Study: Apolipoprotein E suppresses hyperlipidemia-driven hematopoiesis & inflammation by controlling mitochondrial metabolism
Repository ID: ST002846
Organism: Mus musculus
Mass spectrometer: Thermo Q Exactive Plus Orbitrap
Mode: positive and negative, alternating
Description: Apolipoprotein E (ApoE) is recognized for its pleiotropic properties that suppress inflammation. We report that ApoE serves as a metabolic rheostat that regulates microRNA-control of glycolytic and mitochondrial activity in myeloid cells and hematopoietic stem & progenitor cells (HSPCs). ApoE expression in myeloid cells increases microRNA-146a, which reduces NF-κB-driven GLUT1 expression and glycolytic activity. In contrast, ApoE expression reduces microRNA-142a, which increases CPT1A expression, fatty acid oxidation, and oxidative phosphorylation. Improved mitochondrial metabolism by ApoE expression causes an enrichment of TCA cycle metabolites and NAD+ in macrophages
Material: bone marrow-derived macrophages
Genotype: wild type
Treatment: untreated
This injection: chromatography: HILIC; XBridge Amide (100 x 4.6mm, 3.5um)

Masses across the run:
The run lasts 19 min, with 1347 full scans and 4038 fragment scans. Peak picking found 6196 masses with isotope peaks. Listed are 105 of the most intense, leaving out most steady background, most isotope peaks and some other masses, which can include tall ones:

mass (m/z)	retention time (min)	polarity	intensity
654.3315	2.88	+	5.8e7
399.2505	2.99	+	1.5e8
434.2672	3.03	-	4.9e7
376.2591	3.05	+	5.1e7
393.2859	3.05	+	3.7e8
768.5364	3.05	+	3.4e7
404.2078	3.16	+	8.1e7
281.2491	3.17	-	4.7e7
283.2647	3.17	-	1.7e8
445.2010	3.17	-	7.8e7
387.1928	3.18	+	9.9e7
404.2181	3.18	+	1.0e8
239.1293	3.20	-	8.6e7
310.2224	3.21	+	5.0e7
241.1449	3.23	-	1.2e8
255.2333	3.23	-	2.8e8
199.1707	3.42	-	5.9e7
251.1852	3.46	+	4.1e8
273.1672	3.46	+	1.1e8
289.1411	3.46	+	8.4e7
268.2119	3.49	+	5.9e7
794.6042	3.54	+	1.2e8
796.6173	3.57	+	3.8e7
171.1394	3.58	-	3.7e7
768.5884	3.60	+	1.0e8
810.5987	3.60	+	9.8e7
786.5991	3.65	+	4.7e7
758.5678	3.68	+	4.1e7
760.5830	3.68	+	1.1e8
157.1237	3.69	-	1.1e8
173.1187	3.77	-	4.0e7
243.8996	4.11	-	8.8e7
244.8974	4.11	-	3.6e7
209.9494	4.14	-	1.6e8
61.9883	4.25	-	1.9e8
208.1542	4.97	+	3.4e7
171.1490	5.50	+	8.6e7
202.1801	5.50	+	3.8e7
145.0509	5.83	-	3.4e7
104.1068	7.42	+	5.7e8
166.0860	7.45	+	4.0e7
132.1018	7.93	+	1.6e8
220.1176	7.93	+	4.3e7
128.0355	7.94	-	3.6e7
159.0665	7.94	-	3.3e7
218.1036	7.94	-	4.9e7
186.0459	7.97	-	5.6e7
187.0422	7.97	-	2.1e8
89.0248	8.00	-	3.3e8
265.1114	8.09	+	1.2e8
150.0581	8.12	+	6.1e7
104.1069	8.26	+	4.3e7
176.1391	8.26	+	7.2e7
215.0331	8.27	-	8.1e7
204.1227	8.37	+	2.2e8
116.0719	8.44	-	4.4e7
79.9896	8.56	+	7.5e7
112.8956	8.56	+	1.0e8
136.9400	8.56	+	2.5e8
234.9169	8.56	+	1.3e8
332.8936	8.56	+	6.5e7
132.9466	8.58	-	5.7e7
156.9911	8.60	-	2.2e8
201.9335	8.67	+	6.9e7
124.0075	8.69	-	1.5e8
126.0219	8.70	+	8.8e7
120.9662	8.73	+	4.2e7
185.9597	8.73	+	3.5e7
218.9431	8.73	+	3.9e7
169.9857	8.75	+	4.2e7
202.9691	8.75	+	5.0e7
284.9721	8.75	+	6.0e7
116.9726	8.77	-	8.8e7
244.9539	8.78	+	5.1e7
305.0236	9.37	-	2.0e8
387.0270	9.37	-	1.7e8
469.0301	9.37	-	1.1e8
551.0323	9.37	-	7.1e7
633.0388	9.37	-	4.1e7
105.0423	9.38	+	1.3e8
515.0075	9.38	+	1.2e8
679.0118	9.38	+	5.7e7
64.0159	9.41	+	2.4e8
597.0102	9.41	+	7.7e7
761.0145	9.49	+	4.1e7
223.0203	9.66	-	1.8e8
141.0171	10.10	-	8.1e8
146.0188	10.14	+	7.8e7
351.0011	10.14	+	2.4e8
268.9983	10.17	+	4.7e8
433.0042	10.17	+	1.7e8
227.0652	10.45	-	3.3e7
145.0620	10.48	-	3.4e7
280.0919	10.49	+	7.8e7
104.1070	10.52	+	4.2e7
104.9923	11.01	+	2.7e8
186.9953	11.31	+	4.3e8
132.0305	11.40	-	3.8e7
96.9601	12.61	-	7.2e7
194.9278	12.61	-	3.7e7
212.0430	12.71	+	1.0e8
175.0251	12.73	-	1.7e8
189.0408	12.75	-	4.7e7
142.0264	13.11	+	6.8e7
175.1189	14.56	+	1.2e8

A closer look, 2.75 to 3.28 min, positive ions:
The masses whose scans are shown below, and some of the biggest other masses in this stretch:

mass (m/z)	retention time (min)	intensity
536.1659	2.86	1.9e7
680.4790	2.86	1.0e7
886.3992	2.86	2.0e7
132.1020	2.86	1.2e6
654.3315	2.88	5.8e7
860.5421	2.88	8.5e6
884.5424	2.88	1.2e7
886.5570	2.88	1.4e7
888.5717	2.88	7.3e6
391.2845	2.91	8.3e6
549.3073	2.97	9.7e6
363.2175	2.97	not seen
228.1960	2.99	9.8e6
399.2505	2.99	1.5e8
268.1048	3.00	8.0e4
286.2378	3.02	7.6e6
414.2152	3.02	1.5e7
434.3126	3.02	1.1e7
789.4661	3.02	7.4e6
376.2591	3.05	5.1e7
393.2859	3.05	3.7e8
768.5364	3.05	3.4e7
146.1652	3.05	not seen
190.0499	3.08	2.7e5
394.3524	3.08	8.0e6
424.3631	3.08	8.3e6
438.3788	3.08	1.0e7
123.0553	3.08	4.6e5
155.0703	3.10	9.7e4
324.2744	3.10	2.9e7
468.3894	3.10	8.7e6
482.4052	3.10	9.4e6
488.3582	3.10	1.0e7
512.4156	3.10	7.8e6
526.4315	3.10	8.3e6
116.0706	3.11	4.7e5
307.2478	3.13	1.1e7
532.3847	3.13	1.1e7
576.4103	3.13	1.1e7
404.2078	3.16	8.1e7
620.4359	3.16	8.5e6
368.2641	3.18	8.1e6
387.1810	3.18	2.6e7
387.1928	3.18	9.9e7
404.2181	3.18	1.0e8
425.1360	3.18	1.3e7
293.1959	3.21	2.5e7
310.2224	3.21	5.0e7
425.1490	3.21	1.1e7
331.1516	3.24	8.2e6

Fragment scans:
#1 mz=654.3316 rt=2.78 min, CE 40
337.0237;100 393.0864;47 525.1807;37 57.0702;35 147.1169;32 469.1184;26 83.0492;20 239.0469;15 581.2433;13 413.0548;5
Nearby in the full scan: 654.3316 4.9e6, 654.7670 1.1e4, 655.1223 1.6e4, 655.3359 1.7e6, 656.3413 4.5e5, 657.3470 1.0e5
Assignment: Best ion formula, uncertain: C33H54NO8P2+. Confidence 0.59.
Annotated peaks: 57.0702 C4H9+; 83.0492 C5H7O+; 147.1169 C11H15+; 239.0469 C11H12O4P+; 337.0237 C11H15O8P2+; 393.0864 C15H23O8P2+; 413.0548 C17H19O8P2+; 469.1184 C21H27O8P2+; 525.1807 C25H35O8P2+; 581.2433 C29H43O8P2+
Ranked candidates for C33H50O8P2 [M+NH4]+: CC(C)(C)c1ccc(OP2(=O)OCC3(CO2)COP(=O)(Oc2ccc(C(C)(C)C)cc2C(C)(C)C)OC3)c(C(C)(C)C)c1 (0.35); not listed (0.65)

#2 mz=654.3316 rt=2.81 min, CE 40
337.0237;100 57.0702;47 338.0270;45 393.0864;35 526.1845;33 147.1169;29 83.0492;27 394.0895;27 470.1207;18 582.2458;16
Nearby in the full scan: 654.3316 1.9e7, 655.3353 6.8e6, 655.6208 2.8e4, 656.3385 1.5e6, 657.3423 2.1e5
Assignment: Likely formula C33H50O8P2 ([M+NH4]+, ion C33H54NO8P2+). Confidence 0.73.
Annotated peaks: 57.0702 C4H9+; 83.0492 C5H7O+; 147.1169 C11H15+; 337.0237 C11H15O8P2+; 393.0864 C15H23O8P2+
Ranked candidates for C33H50O8P2 [M+NH4]+: CC(C)(C)c1ccc(OP2(=O)OCC3(CO2)COP(=O)(Oc2ccc(C(C)(C)C)cc2C(C)(C)C)OC3)c(C(C)(C)C)c1 (0.41); not listed (0.59)

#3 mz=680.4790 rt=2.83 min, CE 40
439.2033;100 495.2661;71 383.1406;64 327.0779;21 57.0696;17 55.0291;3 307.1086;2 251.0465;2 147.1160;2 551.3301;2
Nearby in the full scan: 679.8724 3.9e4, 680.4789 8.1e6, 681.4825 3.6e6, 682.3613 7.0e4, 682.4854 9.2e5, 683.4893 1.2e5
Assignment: Tentatively Tris(2,4-di-tert-butylphenyl)phosphate, CC(C)(C)c1ccc(OP(=O)(Oc2ccc(C(C)(C)C)cc2C(C)(C)C)Oc2ccc(C(C)(C)C)cc2C(C)(C)C)c(C(C)(C)C)c1 (C42H63O4P, [M+NH4]+). Confidence 0.68. Class: Organic phosphoric acids and derivatives. This scan alone may not settle the call.
Annotated peaks: 57.0696 C4H9+; 327.0779 C18H16O4P+; 383.1406 C22H24O4P+; 439.2033 C26H32O4P+; 495.2661 C30H40O4P+
Ranked candidates for C42H63O4P [M+NH4]+: Tris(2,4-di-tert-butylphenyl)phosphate, CC(C)(C)c1ccc(OP(=O)(Oc2ccc(C(C)(C)C)cc2C(C)(C)C)Oc2ccc(C(C)(C)C)cc2C(C)(C)C)c(C(C)(C)C)c1 (0.68); not listed (0.32)

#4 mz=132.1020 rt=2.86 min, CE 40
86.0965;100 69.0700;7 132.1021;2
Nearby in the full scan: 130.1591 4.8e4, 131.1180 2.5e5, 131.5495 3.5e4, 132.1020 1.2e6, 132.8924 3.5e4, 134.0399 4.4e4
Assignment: Tentatively Isoleucine, CCC(C)C(N)C(=O)O or a related isomer (C6H13NO2, [M+H]+). Confidence 0.53. Class: Carboxylic acids and derivatives.
Annotated peaks: 69.0700 C5H9+; 86.0965 C5H12N+; 132.1021 C6H14NO2+ (precursor)
Ranked candidates for C6H13NO2 [M+H]+: Isoleucine, CCC(C)C(N)C(=O)O (0.32); Leucine, CC(C)CC(N)C(=O)O (0.09); Norleucine, CCCCC(N)C(=O)O (0.03); not listed (0.56)

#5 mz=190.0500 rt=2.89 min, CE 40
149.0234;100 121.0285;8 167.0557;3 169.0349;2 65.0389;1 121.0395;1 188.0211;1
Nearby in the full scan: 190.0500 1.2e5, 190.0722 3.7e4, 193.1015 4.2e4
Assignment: Best ion formula, uncertain: C10H8NO3+. Confidence 0.66.
Annotated peaks: 121.0285 C7H5O2+; 149.0234 C8H5O3+

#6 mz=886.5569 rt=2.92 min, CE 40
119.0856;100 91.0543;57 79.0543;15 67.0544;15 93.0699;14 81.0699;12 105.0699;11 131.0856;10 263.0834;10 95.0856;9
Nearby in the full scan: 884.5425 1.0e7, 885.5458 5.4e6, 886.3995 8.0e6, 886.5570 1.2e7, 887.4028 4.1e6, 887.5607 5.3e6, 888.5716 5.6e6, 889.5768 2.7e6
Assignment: By mass alone: 131.0856 C10H11+, 119.0856 C9H11+, 105.0699 C8H9+, 95.0856 C7H11+, 93.0699 C7H9+, 91.0543 C7H7+, 81.0699 C6H9+, 79.0543 C6H7+, 67.0544 C5H7+. Formula: undetermined. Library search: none.

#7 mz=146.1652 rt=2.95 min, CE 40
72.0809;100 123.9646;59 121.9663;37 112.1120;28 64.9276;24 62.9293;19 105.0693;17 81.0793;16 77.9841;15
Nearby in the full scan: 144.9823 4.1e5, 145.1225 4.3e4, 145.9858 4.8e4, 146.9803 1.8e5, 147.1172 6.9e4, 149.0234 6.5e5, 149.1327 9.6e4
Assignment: Tentatively spermidine, NCCCCNCCCN or a related isomer (C7H19N3, [M+H]+). Much of the strong signal is not assigned to this ion.

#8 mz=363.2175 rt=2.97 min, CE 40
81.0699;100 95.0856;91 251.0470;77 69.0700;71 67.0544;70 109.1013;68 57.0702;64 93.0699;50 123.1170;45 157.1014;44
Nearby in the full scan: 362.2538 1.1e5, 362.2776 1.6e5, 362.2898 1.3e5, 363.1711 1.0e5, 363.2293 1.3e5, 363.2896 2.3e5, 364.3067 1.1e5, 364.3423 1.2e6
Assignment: Likely formula C21H30O5 ([M+H]+, ion C21H31O5+). Confidence 0.86.
Annotated peaks: 57.0702 C4H9+; 67.0544 C5H7+; 69.0700 C5H9+; 81.0699 C6H9+; 93.0699 C7H9+; 95.0856 C7H11+; 109.1013 C8H13+; 123.1170 C9H15+; 157.1014 C12H13+

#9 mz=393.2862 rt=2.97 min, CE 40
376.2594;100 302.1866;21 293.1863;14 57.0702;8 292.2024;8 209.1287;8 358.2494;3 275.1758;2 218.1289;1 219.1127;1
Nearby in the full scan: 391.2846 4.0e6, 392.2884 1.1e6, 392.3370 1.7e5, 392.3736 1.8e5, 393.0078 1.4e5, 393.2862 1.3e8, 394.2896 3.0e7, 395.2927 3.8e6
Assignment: Tentatively CC(C)(C)C(=O)Nc1cc(NC(=O)C(C)(C)C)cc(NC(=O)C(C)(C)C)c1 (C21H33N3O3, [M+NH4]+). Confidence 0.65. Class: Benzene and substituted derivatives.
Annotated peaks: 57.0702 C4H9+; 209.1287 C11H17N2O2+; 292.2024 C16H26N3O2+; 293.1863 C16H25N2O3+; 302.1866 C19H26O3+•; 376.2594 C21H34N3O3+
Ranked candidates for C21H33N3O3 [M+NH4]+: CC(C)(C)C(=O)Nc1cc(NC(=O)C(C)(C)C)cc(NC(=O)C(C)(C)C)c1 (0.65); N-[3,5-bis(2-methylbutanoylamino)phenyl]-2-methylbutanamide, CCC(C)C(=O)Nc1cc(NC(=O)C(C)CC)cc(NC(=O)C(C)CC)c1 (0.05); not listed (0.30)

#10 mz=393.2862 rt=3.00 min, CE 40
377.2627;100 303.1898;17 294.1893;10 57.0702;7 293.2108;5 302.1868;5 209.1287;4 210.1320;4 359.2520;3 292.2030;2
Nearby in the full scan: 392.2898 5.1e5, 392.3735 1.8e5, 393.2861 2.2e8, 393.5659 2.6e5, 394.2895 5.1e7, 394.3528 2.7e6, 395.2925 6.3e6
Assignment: Best ion formula, uncertain: C21H37N4O3+. Much of the strong signal is not assigned to this ion.

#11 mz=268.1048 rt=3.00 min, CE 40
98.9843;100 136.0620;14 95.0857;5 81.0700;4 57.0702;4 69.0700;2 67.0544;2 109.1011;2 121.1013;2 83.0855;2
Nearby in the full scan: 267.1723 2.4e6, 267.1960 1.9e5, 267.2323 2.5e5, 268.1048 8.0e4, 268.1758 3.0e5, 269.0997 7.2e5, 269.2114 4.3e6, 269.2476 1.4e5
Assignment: The ion is C10H14N5O4+. This scan alone may not settle the call. Much of the strong signal is not assigned to this ion. The spectrum may be mixed.

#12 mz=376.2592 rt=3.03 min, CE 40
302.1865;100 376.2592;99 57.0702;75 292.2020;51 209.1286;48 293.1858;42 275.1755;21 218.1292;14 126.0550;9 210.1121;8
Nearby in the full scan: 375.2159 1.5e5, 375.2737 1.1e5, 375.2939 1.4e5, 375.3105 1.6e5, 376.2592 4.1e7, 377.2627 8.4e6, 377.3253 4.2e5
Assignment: Appears at about the same time as scan 9, and together they fit one molecule, C21H33N3O3, as [M+NH4]+ there and [M+H]+ here. Likely CC(C)(C)C(=O)Nc1cc(NC(=O)C(C)(C)C)cc(NC(=O)C(C)(C)C)c1 (C21H33N3O3, [M+H]+). Confidence 0.74. Class: Benzene and substituted derivatives.
Annotated peaks: 57.0702 C4H9+ from *C(C)(C)C; 126.0550 C6H8NO2+; 209.1286 C11H17N2O2+; 210.1121 C11H16NO3+; 218.1292 C12H16N3O+; 275.1755 C16H23N2O2+ from *c1cc(NC(=O)C(C)(C)C)cc(NC(=O)C(C)(C)C)c1; 292.2020 C16H26N3O2+ from *Nc1cc(NC(=O)C(C)(C)C)cc(NC(=O)C(C)(C)C)c1; 293.1858 C16H25N2O3+; 302.1865 C17H24N3O2+; 376.2592 C21H34N3O3+ (precursor)
Ranked candidates for C21H33N3O3 [M+H]+: CC(C)(C)C(=O)Nc1cc(NC(=O)C(C)(C)C)cc(NC(=O)C(C)(C)C)c1 (0.74); not listed (0.26)

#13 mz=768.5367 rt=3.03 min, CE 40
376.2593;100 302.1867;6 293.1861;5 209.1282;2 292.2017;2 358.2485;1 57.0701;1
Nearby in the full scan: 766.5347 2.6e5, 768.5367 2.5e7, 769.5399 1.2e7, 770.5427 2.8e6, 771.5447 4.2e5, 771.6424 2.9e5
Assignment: Appears at about the same time as scan 12, and the two masses fit one molecule, C21H33N3O3, as [M+H]+ there and [2M+NH4]+ here. Tentatively CC(C)(C)C(=O)Nc1cc(NC(=O)C(C)(C)C)cc(NC(=O)C(C)(C)C)c1 (C21H33N3O3, [2M+NH4]+). This ion alone may not settle the call. Confidence 0.63.
Annotated peaks: 293.1861 C16H25N2O3+; 302.1867 C17H24N3O2+; 376.2593 C21H34N3O3+

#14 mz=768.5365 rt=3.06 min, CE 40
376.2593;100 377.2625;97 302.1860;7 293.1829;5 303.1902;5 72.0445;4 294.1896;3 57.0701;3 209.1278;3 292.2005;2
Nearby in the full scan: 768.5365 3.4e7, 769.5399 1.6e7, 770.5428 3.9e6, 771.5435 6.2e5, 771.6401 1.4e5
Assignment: Appears at about the same time as scan 12, and the two masses fit one molecule, C21H33N3O3, as [M+H]+ there and [2M+NH4]+ here. Tentatively CC(C)(C)C(=O)Nc1cc(NC(=O)C(C)(C)C)cc(NC(=O)C(C)(C)C)c1 (C21H33N3O3, [2M+NH4]+). This ion alone may not settle the call. Confidence 0.59.
Annotated peaks: 293.1829 C11H25N4O5+; 302.1860 C17H24N3O2+; 376.2593 C21H34N3O3+

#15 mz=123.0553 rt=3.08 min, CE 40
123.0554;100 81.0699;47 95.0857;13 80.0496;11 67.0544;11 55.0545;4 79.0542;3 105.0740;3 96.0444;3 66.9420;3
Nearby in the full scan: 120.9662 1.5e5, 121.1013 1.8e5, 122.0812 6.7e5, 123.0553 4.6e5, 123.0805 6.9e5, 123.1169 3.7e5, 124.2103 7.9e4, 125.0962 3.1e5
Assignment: The ion is C6H7N2O+. The spectrum may be mixed.

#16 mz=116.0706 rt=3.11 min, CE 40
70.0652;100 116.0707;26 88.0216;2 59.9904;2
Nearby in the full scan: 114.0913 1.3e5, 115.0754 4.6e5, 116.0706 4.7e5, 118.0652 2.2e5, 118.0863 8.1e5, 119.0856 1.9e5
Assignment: Tentatively Proline, O=C(O)C1CCCN1 (C5H9NO2, [M+H]+). Confidence 0.67. Class: Carboxylic acids and derivatives.
Annotated peaks: 70.0652 C4H8N+; 116.0707 C5H10NO2+ (precursor)
Ranked candidates for C5H9NO2 [M+H]+: Proline, O=C(O)C1CCCN1 (0.67); 2-(prop-1-enylamino)acetic acid, CC=CNCC(=O)O (0.04); not listed (0.29)

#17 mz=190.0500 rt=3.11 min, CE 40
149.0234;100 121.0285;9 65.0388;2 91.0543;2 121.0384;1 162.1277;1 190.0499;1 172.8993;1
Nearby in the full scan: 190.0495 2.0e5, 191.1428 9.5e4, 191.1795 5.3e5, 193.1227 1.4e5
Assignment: Best ion formula, uncertain: C10H8NO3+. Confidence 0.57.
Annotated peaks: 121.0285 C7H5O2+; 149.0234 C8H5O3+; 190.0499 C10H8NO3+ (precursor)

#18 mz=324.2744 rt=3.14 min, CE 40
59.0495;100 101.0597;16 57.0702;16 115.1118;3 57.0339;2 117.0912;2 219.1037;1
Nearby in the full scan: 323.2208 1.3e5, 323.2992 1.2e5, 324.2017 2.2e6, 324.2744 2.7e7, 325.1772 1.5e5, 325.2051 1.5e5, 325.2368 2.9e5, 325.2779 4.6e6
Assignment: Likely formula C16H34O5 ([M+NH4]+, ion C16H38NO5+). Confidence 0.94. Class: Organooxygen compounds.
Annotated peaks: 57.0702 C4H9+; 59.0495 C3H7O+; 101.0597 C5H9O2+

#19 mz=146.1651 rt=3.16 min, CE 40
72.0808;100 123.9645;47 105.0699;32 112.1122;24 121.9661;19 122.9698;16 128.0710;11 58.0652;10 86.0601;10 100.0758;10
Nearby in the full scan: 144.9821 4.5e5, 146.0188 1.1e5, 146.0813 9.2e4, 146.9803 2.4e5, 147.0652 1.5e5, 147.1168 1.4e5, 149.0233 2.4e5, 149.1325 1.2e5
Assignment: The ion is C7H20N3+. This scan alone may not settle the call.

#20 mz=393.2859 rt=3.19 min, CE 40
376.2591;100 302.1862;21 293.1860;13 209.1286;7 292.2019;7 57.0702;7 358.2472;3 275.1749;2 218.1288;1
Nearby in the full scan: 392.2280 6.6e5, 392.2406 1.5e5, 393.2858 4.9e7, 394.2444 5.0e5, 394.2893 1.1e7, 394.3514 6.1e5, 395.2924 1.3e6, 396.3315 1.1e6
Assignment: Elutes with scan 12, and the two masses fit one molecule, C21H33N3O3, as [M+H]+ there and [M+NH4]+ here. Tentatively CC(C)(C)C(=O)Nc1cc(NC(=O)C(C)(C)C)cc(NC(=O)C(C)(C)C)c1 (C21H33N3O3, [M+NH4]+). Confidence 0.65. Class: Benzene and substituted derivatives.
Annotated peaks: 57.0702 C4H9+; 209.1286 C11H17N2O2+; 292.2019 C16H26N3O2+; 293.1860 C16H25N2O3+; 376.2591 C21H34N3O3+
Ranked candidates for C21H33N3O3 [M+NH4]+: CC(C)(C)C(=O)Nc1cc(NC(=O)C(C)(C)C)cc(NC(=O)C(C)(C)C)c1 (0.65); N-[3,5-bis(2-methylbutanoylamino)phenyl]-2-methylbutanamide, CCC(C)C(=O)Nc1cc(NC(=O)C(C)CC)cc(NC(=O)C(C)CC)c1 (0.05); not listed (0.30)

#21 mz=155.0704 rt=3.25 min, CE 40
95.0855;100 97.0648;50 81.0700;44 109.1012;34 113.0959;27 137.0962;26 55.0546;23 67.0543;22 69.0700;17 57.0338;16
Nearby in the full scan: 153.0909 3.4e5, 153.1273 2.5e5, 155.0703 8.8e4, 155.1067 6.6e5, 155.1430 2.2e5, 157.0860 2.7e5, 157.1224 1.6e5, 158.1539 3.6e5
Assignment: Likely formula C8H10O3 ([M+H]+, ion C8H11O3+). Confidence 0.73. The spectrum may be mixed.
Annotated peaks: 55.0546 C4H7+; 57.0338 C3H5O+; 67.0543 C5H7+; 69.0700 C5H9+; 81.0700 C6H9+; 97.0648 C6H9O+

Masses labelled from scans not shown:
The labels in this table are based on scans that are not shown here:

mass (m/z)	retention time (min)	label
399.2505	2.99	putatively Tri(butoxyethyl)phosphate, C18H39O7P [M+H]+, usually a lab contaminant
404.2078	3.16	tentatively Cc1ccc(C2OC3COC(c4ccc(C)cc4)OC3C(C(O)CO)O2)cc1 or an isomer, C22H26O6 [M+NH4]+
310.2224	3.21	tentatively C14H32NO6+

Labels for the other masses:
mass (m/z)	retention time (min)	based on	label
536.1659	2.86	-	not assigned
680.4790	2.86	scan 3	tentatively Tris(2,4-di-tert-butylphenyl)phosphate, C42H63O4P [M+NH4]+, usually a lab contaminant
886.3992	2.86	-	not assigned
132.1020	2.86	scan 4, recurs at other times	tentatively Isoleucine or an isomer, C6H13NO2 [M+H]+ (perhaps background, or a peak's tail)
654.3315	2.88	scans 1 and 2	probably C33H50O8P2 [M+NH4]+
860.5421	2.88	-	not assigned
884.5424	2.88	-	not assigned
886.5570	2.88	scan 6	not assigned
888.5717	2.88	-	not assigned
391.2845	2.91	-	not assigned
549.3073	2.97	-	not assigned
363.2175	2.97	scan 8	probably C21H30O5 [M+H]+ (not in the survey scan, so doubtful)
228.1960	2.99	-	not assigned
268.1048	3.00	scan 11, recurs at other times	probably C10H14N5O4+ (the spectrum may be mixed) (perhaps background, or a peak's tail)
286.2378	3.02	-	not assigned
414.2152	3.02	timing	probably [M+K]+ of the molecule that gives 376.2591 (C21H33N3O3), usually a lab contaminant
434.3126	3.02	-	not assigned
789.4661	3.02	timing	probably [2M+K]+ of the molecule that gives 376.2591 (C21H33N3O3), usually a lab contaminant
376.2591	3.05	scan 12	likely CC(C)(C)C(=O)Nc1cc(NC(=O)C(C)(C)C)cc(NC(=O)C(C)(C)C)c1, C21H33N3O3 [M+H]+, usually a lab contaminant
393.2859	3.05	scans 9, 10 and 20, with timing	probably [M+NH4]+ of the molecule that gives 376.2591 (C21H33N3O3), usually a lab contaminant
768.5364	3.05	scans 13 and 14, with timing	probably [2M+NH4]+ of the molecule that gives 376.2591 (C21H33N3O3), usually a lab contaminant
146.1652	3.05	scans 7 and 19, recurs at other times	tentatively spermidine or an isomer, C7H19N3 [M+H]+ (the spectrum may be mixed) (not in the survey scan, so doubtful) (perhaps background, or a peak's tail)
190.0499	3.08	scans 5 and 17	tentatively C10H8NO3+
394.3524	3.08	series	probably an ethoxylated polymer, one of a series with steps of C2H4O
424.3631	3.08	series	probably an ethoxylated polymer, one of a series with steps of C2H4O
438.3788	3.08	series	probably an ethoxylated polymer, one of a series with steps of C2H4O
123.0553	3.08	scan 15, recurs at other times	probably C6H7N2O+ (the spectrum may be mixed) (perhaps background, or a peak's tail)
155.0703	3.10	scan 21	probably C8H10O3 [M+H]+ (the spectrum may be mixed)
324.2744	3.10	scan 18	probably C16H34O5 [M+NH4]+
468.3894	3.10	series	probably an ethoxylated polymer, one of a series with steps of C2H4O
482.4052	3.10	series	probably an ethoxylated polymer, one of a series with steps of C2H4O
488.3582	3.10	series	probably an ethoxylated polymer, one of a series with steps of C2H4O
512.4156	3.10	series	probably an ethoxylated polymer, one of a series with steps of C2H4O
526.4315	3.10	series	probably an ethoxylated polymer, one of a series with steps of C2H4O
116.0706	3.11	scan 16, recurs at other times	tentatively Proline, C5H9NO2 [M+H]+ (perhaps background, or a peak's tail)
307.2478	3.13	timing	probably [M+H]+ of the molecule that gives 324.2744 (C16H34O5)
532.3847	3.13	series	probably an ethoxylated polymer, one of a series with steps of C2H4O
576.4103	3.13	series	probably an ethoxylated polymer, one of a series with steps of C2H4O
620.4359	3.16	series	probably an ethoxylated polymer, one of a series with steps of C2H4O
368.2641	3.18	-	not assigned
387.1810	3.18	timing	probably [M+H]+ of the molecule that gives 404.2078 (C22H26O6)
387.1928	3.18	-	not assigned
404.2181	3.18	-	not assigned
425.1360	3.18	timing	probably [M+K]+ of the molecule that gives 404.2078 (C22H26O6)
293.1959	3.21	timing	probably [M+H]+ of the molecule that gives 310.2224 (tentatively C14H28O6)
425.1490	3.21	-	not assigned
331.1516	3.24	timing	probably [M+K]+ of the molecule that gives 310.2224 (tentatively C14H28O6)

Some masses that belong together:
- At 3.05 min, 5 masses probably come from one molecule, likely CC(C)(C)C(=O)Nc1cc(NC(=O)C(C)(C)C)cc(NC(=O)C(C)(C)C)c1 (C21H33N3O3), usually a lab contaminant: 376.2591 [M+H]+, 393.2859 [M+NH4]+, 414.2152 [M+K]+, 768.5364 [2M+NH4]+ and 789.4661 [2M+K]+.
- At 3.10 min, 2 masses probably come from one molecule, C16H34O5: 324.2744 [M+NH4]+ and 307.2478 [M+H]+.
- At 3.16 min, 3 masses probably come from one molecule, tentatively Cc1ccc(C2OC3COC(c4ccc(C)cc4)OC3C(C(O)CO)O2)cc1 or an isomer (C22H26O6): 404.2078 [M+NH4]+, 387.1810 [M+H]+ and 425.1360 [M+K]+.
- At 3.21 min, 3 masses probably come from one molecule, C14H28O6: 310.2224 [M+NH4]+, 293.1959 [M+H]+ and 331.1516 [M+K]+.